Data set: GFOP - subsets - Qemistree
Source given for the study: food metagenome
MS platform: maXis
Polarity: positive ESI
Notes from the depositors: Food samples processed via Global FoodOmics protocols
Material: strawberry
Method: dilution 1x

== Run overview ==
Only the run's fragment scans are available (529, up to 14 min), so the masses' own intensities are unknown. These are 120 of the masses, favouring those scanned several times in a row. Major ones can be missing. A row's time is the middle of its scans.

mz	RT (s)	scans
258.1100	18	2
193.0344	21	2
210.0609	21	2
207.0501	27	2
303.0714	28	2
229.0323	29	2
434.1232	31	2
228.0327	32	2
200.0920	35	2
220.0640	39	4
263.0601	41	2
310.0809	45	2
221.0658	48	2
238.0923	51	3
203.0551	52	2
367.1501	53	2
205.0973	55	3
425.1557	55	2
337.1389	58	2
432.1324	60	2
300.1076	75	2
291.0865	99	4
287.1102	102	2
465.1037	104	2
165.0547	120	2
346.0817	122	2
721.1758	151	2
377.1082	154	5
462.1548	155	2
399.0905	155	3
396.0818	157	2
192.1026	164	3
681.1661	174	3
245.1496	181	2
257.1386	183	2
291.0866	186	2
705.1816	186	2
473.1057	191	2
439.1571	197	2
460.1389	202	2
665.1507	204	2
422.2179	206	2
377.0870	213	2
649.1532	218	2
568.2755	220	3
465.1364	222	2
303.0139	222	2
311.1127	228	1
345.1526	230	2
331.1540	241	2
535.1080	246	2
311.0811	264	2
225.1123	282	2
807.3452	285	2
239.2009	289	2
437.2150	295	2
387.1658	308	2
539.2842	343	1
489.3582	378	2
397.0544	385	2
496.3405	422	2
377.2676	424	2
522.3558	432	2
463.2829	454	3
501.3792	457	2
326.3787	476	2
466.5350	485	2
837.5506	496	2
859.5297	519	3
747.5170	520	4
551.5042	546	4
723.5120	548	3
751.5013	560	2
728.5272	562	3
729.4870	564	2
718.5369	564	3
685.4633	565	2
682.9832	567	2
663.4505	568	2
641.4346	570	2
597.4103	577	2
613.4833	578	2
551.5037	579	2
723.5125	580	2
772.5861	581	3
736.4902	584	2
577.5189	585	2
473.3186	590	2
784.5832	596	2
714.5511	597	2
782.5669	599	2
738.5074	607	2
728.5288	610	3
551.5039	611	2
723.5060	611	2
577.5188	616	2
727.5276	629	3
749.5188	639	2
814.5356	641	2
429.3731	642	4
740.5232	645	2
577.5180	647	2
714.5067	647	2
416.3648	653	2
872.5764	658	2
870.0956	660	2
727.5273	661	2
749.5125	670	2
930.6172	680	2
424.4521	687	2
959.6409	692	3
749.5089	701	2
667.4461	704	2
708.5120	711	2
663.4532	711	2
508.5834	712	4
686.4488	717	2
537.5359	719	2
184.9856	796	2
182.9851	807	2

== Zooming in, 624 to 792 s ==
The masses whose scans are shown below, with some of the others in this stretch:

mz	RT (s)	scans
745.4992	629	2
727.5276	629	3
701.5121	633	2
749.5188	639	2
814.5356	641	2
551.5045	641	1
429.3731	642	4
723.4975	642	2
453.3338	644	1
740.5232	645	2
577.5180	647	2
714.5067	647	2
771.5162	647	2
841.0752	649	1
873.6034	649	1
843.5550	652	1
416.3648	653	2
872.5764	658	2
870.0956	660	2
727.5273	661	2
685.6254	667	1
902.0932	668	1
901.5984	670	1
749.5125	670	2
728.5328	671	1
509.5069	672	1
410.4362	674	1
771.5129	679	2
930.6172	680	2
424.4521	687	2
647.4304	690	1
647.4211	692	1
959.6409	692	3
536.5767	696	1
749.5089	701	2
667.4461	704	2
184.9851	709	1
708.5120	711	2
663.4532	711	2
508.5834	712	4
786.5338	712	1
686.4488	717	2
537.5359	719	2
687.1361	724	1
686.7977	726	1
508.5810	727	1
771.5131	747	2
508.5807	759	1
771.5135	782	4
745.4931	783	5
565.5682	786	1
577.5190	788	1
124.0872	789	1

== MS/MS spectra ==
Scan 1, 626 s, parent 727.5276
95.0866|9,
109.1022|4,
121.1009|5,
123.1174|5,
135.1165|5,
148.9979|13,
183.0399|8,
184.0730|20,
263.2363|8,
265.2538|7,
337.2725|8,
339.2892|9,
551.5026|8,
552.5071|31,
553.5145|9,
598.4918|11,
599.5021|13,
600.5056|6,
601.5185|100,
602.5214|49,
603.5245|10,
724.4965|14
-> [M+H]+ of C41H75O8P; a weak lead is CCCCCC=CCC=CCCCCCCCC(=O)OC(COC(=O)CCCCCCCC=CCCCCCCCC)COP(=O)(O)OCC or something close to it.
Peak formulas, by exact mass: 601.5185 = C39H69O4+; 599.5021 = C39H67O4+; 551.5026 = C35H67O4+; 339.2892 = C21H39O3+; 337.2725 = C21H37O3+; 265.2538 = C18H33O+; 263.2363 = C18H31O+; 135.1165 = C10H15+; 123.1174 = C9H15+; 121.1009 = C9H13+; 109.1022 = C8H13+

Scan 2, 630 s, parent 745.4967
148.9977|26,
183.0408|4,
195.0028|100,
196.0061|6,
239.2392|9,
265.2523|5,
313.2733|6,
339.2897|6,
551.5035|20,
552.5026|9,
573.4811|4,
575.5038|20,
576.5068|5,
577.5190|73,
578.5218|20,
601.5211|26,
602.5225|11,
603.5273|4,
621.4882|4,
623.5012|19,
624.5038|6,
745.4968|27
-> Ion formula probably C38H75NaO10P+.
Peak formulas, by exact mass: 745.4968 = C38H75NaO10P+ (precursor); 623.5012 = C34H72O7P+; 339.2897 = C21H39O3+; 313.2733 = C19H37O3+; 265.2523 = C18H33O+; 195.0028 = C3H9NaO6P+; 148.9977 = C2H7NaO4P+

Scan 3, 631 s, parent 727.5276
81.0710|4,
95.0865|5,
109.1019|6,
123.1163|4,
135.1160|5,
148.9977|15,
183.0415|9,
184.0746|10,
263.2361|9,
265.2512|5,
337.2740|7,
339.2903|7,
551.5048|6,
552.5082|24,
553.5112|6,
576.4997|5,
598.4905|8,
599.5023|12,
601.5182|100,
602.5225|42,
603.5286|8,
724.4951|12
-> [M+H]+ of C41H75O8P; a weak lead is CCCCCC=CCC=CCCCCCCCC(=O)OC(COC(=O)CCCCCCCC=CCCCCCCCC)COP(=O)(O)OCC or something close to it.
Peak formulas, by exact mass: 601.5182 = C39H69O4+; 599.5023 = C39H67O4+; 551.5048 = C35H67O4+; 339.2903 = C21H39O3+; 337.2740 = C21H37O3+; 263.2361 = C18H31O+; 183.0415 = C5H12O5P+; 135.1160 = C10H15+; 123.1163 = C9H15+; 109.1019 = C8H13+; 95.0865 = C7H11+

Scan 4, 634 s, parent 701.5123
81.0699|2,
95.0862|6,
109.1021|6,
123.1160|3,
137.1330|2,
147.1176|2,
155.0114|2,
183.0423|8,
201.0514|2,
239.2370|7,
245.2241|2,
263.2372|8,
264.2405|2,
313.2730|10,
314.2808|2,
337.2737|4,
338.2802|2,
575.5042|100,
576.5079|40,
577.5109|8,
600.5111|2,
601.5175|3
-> [M+H]+ of C39H73O8P; a weak lead is 1-palmitoyl-2-linoleoyl-glycero-3-phosphoethanol, CCCCCC=CCC=CCCCCCCCC(=O)OC(COC(=O)CCCCCCCCCCCCCCC)COP(=O)(O)OCC or something close to it. Likely class: Glycerophospholipids.
Peak formulas, by exact mass: 575.5042 = C37H67O4+; 337.2737 = C21H37O3+; 313.2730 = C19H37O3+; 263.2372 = C18H31O+; 239.2370 = C16H31O+; 183.0423 = C5H12O5P+; 109.1021 = C8H13+; 95.0862 = C7H11+

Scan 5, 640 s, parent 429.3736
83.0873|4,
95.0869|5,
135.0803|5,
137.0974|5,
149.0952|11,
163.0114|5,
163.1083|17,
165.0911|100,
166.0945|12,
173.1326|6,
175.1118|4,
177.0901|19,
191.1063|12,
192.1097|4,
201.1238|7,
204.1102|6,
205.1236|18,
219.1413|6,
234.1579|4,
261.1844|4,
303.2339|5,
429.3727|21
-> Ion formula C29H49O2+; adduct and structure open. Likely class: Prenol lipids. This scan alone may not settle the call.
Peak formulas, by exact mass: 429.3727 = C29H49O2+ (precursor); 191.1063 = C12H15O2+; 173.1326 = C13H17+; 165.0911 = C10H13O2+; 149.0952 = C10H13O+; 135.0803 = C9H11O+

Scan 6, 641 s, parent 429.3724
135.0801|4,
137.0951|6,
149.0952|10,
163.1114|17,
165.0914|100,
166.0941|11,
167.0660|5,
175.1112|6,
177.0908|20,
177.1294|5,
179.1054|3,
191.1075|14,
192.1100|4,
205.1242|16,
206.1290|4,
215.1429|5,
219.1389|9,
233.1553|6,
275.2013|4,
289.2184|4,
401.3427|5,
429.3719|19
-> Ion formula C29H49O2+; adduct and structure open. Likely class: Prenol lipids.
Candidates for C29H48O2 [M+H]+, with the chance of each: Cc1c(C)c2c(c(C)c1O)CCC(C)(C=CCC(C)CCCC(C)CCCC(C)C)O2, p=26%; none of these, p=74%
Peak formulas, by exact mass: 429.3719 = C29H49O2+ (precursor); 401.3427 = C27H45O2+; 219.1389 = C14H19O2+; 215.1429 = C15H19O+; 191.1075 = C12H15O2+; 177.0908 = C11H13O2+; 175.1112 = C12H15O+; 165.0914 = C10H13O2+; 163.1114 = C11H15O+; 149.0952 = C10H13O+

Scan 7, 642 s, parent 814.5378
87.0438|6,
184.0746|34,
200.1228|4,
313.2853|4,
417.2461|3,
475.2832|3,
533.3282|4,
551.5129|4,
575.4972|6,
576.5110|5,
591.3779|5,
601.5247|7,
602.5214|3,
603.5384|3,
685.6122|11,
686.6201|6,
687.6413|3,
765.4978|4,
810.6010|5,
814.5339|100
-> Ion formula C47H77NO8P+; adduct and structure open. This scan alone may not settle the call.

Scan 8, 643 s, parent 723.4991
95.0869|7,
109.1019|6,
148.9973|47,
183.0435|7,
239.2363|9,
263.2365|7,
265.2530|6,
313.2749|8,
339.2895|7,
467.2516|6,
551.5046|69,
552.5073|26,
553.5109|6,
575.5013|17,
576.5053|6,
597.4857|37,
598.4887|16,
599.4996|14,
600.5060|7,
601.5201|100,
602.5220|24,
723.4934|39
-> Ion C41H72O8P+, likely [M+H]+ of C41H71O8P; structure open. This scan alone may not settle the call.
Peak formulas, by exact mass: 723.4934 = C41H72O8P+ (precursor); 601.5201 = C39H69O4+; 575.5013 = C37H67O4+; 551.5046 = C35H67O4+; 339.2895 = C21H39O3+; 313.2749 = C19H37O3+; 265.2530 = C18H33O+; 263.2365 = C18H31O+; 239.2363 = C16H31O+; 183.0435 = C12H7O2+; 109.1019 = C8H13+

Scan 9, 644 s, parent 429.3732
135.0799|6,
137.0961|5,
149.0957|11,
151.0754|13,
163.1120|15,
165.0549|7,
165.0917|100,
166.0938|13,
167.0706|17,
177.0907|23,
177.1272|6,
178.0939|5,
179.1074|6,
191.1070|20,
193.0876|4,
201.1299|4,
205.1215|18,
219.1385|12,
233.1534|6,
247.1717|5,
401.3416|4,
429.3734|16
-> Ion formula probably C29H49O2+.
Peak formulas, by exact mass: 429.3734 = C29H49O2+ (precursor); 233.1534 = C15H21O2+; 219.1385 = C14H19O2+; 205.1215 = C13H17O2+; 191.1070 = C12H15O2+; 179.1074 = C11H15O2+; 177.1272 = C12H17O+; 177.0907 = C11H13O2+; 165.0917 = C10H13O2+; 163.1120 = C11H15O+; 151.0754 = C9H11O2+; 149.0957 = C10H13O+; 137.0961 = C9H13O+; 135.0799 = C9H11O+

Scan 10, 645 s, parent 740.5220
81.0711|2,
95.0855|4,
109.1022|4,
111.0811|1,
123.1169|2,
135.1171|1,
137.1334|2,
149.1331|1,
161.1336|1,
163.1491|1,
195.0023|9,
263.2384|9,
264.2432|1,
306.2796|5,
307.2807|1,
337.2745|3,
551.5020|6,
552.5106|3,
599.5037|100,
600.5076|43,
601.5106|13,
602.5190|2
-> Lipid: PE 36:4 (C41H74NO8P, [M+H]+). Sum composition; the individual chains are not resolved.
Peak formulas, by exact mass: 599.5037 = C39H67O4+; 551.5020 = C35H67O4+; 306.2796 = C20H36NO+

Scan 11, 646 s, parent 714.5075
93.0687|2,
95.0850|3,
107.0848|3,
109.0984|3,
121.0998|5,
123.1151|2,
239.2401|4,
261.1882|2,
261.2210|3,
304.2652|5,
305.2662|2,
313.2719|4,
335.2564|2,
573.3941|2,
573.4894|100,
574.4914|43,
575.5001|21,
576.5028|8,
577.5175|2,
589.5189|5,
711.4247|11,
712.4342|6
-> Level 3: PE 34:3 | C39H72NO8P | [M+H]+.
Peak formulas, by exact mass: 589.5189 = C38H69O4+; 573.4894 = C37H65O4+

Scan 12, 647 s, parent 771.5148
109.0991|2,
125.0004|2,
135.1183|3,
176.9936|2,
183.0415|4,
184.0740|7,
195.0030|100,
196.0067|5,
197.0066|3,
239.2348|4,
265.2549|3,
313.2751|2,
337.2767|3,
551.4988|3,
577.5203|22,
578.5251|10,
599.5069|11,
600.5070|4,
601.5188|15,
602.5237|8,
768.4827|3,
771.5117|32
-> Ion C40H77NaO10P+, likely [M+Na]+ of C40H77O10P; structure open. Likely class: Glycerophospholipids.
Peak formulas, by exact mass: 771.5117 = C40H77NaO10P+ (precursor); 577.5203 = C37H69O4+; 195.0030 = C3H9NaO6P+

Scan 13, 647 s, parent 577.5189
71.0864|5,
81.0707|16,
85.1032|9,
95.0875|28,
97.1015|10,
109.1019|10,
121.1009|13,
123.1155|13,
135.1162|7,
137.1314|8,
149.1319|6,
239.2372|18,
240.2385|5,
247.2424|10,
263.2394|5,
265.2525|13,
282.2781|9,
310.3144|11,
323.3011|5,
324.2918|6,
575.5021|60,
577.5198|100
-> Ion formula C37H69O4+; adduct and structure open.

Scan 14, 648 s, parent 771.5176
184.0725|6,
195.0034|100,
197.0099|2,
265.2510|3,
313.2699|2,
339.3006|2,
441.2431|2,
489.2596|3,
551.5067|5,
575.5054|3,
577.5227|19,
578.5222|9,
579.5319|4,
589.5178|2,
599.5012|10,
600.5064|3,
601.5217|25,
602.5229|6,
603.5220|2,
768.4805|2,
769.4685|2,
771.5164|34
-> Ion C40H77NaO10P+, likely [M+Na]+ of C40H77O10P; structure open. Likely class: Glycerophospholipids.
Peak formulas, by exact mass: 771.5164 = C40H77NaO10P+ (precursor); 601.5217 = C39H69O4+; 195.0034 = C3H9NaO6P+

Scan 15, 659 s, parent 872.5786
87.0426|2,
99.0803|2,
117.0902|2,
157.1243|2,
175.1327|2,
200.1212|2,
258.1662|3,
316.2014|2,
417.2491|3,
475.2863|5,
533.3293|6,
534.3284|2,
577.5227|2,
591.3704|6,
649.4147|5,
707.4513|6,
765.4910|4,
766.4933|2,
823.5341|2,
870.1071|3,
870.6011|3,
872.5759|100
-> Low-mass fragments fit 99.0803 C6H11O+.

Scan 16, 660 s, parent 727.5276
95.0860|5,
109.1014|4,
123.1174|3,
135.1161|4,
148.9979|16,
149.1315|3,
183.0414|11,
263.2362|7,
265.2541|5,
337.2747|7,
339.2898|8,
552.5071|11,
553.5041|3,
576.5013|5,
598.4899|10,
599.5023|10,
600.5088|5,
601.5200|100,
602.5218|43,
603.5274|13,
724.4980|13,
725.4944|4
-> [M+H]+ of C41H75O8P; a weak lead is CCCCCC=CCC=CCCCCCCCC(=O)OC(COC(=O)CCCCCCCC=CCCCCCCCC)COP(=O)(O)OCC or something close to it.
Peak formulas, by exact mass: 601.5200 = C39H69O4+; 599.5023 = C39H67O4+; 339.2898 = C21H39O3+; 337.2747 = C21H37O3+; 263.2362 = C18H31O+; 183.0414 = C5H12O5P+; 135.1161 = C10H15+; 109.1014 = C8H13+; 95.0860 = C7H11+

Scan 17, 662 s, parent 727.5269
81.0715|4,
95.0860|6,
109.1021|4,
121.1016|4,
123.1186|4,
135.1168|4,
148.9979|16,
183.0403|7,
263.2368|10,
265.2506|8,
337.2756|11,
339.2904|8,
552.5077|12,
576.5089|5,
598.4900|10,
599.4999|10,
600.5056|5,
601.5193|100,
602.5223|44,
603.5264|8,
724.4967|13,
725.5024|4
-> [M+H]+ of C41H75O8P; a weak lead is CCCCCC=CCC=CCCCCCCCC(=O)OC(COC(=O)CCCCCCCC=CCCCCCCCC)COP(=O)(O)OCC or something close to it.
Peak formulas, by exact mass: 601.5193 = C39H69O4+; 339.2904 = C21H39O3+; 263.2368 = C18H31O+; 95.0860 = C7H11+

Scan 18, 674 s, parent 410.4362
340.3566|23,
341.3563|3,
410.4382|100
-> Ion C27H56NO+, likely [M+H]+ of C27H55NO; structure open.
Candidates for C27H55NO [M+H]+, with the chance of each: N-[(2R)-2-methylbutyl]docosanamide, CCCCCCCCCCCCCCCCCCCCCC(=O)NCC(C)CC, p=14%; N-pentyldocosanamide, CCCCCCCCCCCCCCCCCCCCCC(=O)NCCCCC, p=8%; CCCCCCCCCCCCCCCCCCCCCC(=O)NCCC(C)C (in silico), p=4%; none of these, p=74%
Peak formulas, by exact mass: 410.4382 = C27H56NO+ (precursor); 340.3566 = C22H46NO+

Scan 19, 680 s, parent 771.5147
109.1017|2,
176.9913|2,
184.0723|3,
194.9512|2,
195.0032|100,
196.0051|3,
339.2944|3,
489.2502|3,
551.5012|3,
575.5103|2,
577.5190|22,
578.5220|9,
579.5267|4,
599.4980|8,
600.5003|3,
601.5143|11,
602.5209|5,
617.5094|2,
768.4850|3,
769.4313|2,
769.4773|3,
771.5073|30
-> Ion C40H77NaO10P+, likely [M+Na]+ of C40H77O10P; structure open. Likely class: Glycerophospholipids.
Peak formulas, by exact mass: 771.5073 = C40H77NaO10P+ (precursor); 601.5143 = C37H70NaO4+; 195.0032 = C3H9NaO6P+

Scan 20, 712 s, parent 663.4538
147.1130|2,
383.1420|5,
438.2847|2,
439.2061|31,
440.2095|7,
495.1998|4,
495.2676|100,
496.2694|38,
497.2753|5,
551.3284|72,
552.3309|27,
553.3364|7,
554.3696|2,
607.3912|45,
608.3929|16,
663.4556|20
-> [M+H]+, C42H63O4P, CC(C)(C)c1ccc(OP(=O)(Oc2ccc(C(C)(C)C)cc2C(C)(C)C)Oc2ccc(C(C)(C)C)cc2C(C)(C)C)c(C(C)(C)C)c1, Tris(2,4-di-tert-butylphenyl)phosphate [level 2]. (Organic acids and derivatives > Organic phosphoric acids and derivatives).
Peak formulas, by exact mass: 663.4556 = C42H64O4P+ (precursor); 607.3912 = C38H56O4P+; 551.3284 = C34H48O4P+; 495.2676 = C30H40O4P+; 383.1420 = C22H24O4P+

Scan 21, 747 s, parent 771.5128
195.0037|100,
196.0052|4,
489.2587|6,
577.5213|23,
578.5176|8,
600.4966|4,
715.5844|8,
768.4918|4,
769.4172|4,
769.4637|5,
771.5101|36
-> Ion C40H77NaO10P+, likely [M+Na]+ of C40H77O10P; structure open. Likely class: Glycerophospholipids.
Peak formulas, by exact mass: 771.5101 = C40H77NaO10P+ (precursor); 577.5213 = C37H69O4+; 489.2587 = C22H43NaO8P+; 195.0037 = C3H9NaO6P+

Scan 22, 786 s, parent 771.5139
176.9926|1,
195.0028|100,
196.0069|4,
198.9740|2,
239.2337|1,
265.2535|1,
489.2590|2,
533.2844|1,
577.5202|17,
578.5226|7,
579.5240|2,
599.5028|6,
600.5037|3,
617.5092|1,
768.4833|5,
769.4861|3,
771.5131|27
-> Ion C40H77NaO10P+, likely [M+Na]+ of C40H77O10P; structure open. Likely class: Glycerophospholipids.
Peak formulas, by exact mass: 771.5131 = C40H77NaO10P+ (precursor); 577.5202 = C37H69O4+; 195.0028 = C3H9NaO6P+

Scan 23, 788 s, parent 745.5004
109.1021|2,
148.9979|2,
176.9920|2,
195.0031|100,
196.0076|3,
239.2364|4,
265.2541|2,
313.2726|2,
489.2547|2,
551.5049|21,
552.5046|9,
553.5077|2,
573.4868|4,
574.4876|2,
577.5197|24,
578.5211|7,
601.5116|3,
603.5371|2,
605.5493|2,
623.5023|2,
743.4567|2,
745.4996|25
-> Ion C38H75NaO10P+, likely [M+Na]+ of C38H75O10P; structure open. Likely class: Glycerophospholipids.
Peak formulas, by exact mass: 745.4996 = C38H75NaO10P+ (precursor); 577.5197 = C37H69O4+; 551.5049 = C35H67O4+; 239.2364 = C16H31O+; 195.0031 = C3H9NaO6P+

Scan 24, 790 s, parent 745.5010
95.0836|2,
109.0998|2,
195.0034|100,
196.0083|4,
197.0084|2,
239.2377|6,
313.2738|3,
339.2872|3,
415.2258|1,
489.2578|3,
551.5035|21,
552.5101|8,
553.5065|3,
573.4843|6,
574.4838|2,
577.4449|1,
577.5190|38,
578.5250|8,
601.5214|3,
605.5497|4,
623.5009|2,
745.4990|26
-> Level 3: C38H75O10P | [M+Na]+ | PG 16:0_16:0 or isomer. Compound class: phosphatidylglycerol (or its isomer BMP).
Peak formulas, by exact mass: 745.4990 = C38H75NaO10P+ (precursor); 573.4843 = C35H66NaO4+; 489.2578 = C22H43NaO8P+; 313.2738 = C19H37O3+; 239.2377 = C16H31O+; 195.0034 = C3H9NaO6P+

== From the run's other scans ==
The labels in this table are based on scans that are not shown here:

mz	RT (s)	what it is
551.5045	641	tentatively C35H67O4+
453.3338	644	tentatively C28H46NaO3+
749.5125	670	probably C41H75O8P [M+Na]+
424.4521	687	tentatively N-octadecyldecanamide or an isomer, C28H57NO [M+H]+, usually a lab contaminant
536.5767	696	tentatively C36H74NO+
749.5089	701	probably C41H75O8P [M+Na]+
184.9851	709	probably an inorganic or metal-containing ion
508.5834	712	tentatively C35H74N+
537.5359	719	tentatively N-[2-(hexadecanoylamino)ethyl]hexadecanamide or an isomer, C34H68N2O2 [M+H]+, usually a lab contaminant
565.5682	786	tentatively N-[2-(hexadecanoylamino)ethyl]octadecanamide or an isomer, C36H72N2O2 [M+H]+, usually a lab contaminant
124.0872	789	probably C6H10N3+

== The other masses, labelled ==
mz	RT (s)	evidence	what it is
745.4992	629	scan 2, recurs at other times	tentatively C38H75NaO10P+ (perhaps background, or a peak's tail)
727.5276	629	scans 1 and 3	tentatively CCCCCC=CCC=CCCCCCCCC(=O)OC(COC(=O)CCCCCCCC=CCCCCCCCC)COP(=O)(O)OCC or an isomer, C41H75O8P [M+H]+
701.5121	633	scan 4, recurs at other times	tentatively 1-palmitoyl-2-linoleoyl-glycero-3-phosphoethanol or an isomer, C39H73O8P [M+H]+ (perhaps background, or a peak's tail)
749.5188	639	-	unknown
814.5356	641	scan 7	probably C47H77NO8P+
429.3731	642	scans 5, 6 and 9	probably C29H49O2+
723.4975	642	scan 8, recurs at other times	probably C41H71O8P [M+H]+ (perhaps background, or a peak's tail)
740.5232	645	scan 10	PE 36:4, C41H74NO8P [M+H]+
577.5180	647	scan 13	probably C37H69O4+
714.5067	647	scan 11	PE 34:3, C39H72NO8P [M+H]+
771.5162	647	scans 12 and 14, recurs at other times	probably C40H77O10P [M+Na]+ (perhaps background, or a peak's tail)
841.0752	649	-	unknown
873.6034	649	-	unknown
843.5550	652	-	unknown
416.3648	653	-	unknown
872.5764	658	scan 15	unknown
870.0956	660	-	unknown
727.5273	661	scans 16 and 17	tentatively CCCCCC=CCC=CCCCCCCCC(=O)OC(COC(=O)CCCCCCCC=CCCCCCCCC)COP(=O)(O)OCC or an isomer, C41H75O8P [M+H]+
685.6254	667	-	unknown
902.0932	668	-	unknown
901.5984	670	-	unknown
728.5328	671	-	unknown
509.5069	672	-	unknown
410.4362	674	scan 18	probably C27H55NO [M+H]+
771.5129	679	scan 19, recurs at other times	probably C40H77O10P [M+Na]+ (perhaps background, or a peak's tail)
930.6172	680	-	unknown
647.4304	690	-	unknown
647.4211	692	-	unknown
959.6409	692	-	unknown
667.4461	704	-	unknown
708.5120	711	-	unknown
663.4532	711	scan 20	putatively Tris(2,4-di-tert-butylphenyl)phosphate, C42H63O4P [M+H]+, usually a lab contaminant
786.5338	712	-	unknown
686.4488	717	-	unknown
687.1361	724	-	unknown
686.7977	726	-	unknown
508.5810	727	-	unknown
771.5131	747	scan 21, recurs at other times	probably C40H77O10P [M+Na]+ (perhaps background, or a peak's tail)
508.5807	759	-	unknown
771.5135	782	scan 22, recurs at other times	probably C40H77O10P [M+Na]+ (perhaps background, or a peak's tail)
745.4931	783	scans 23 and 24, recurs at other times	tentatively PG 16:0_16:0 or an isomer, C38H75O10P [M+Na]+ (perhaps background, or a peak's tail)
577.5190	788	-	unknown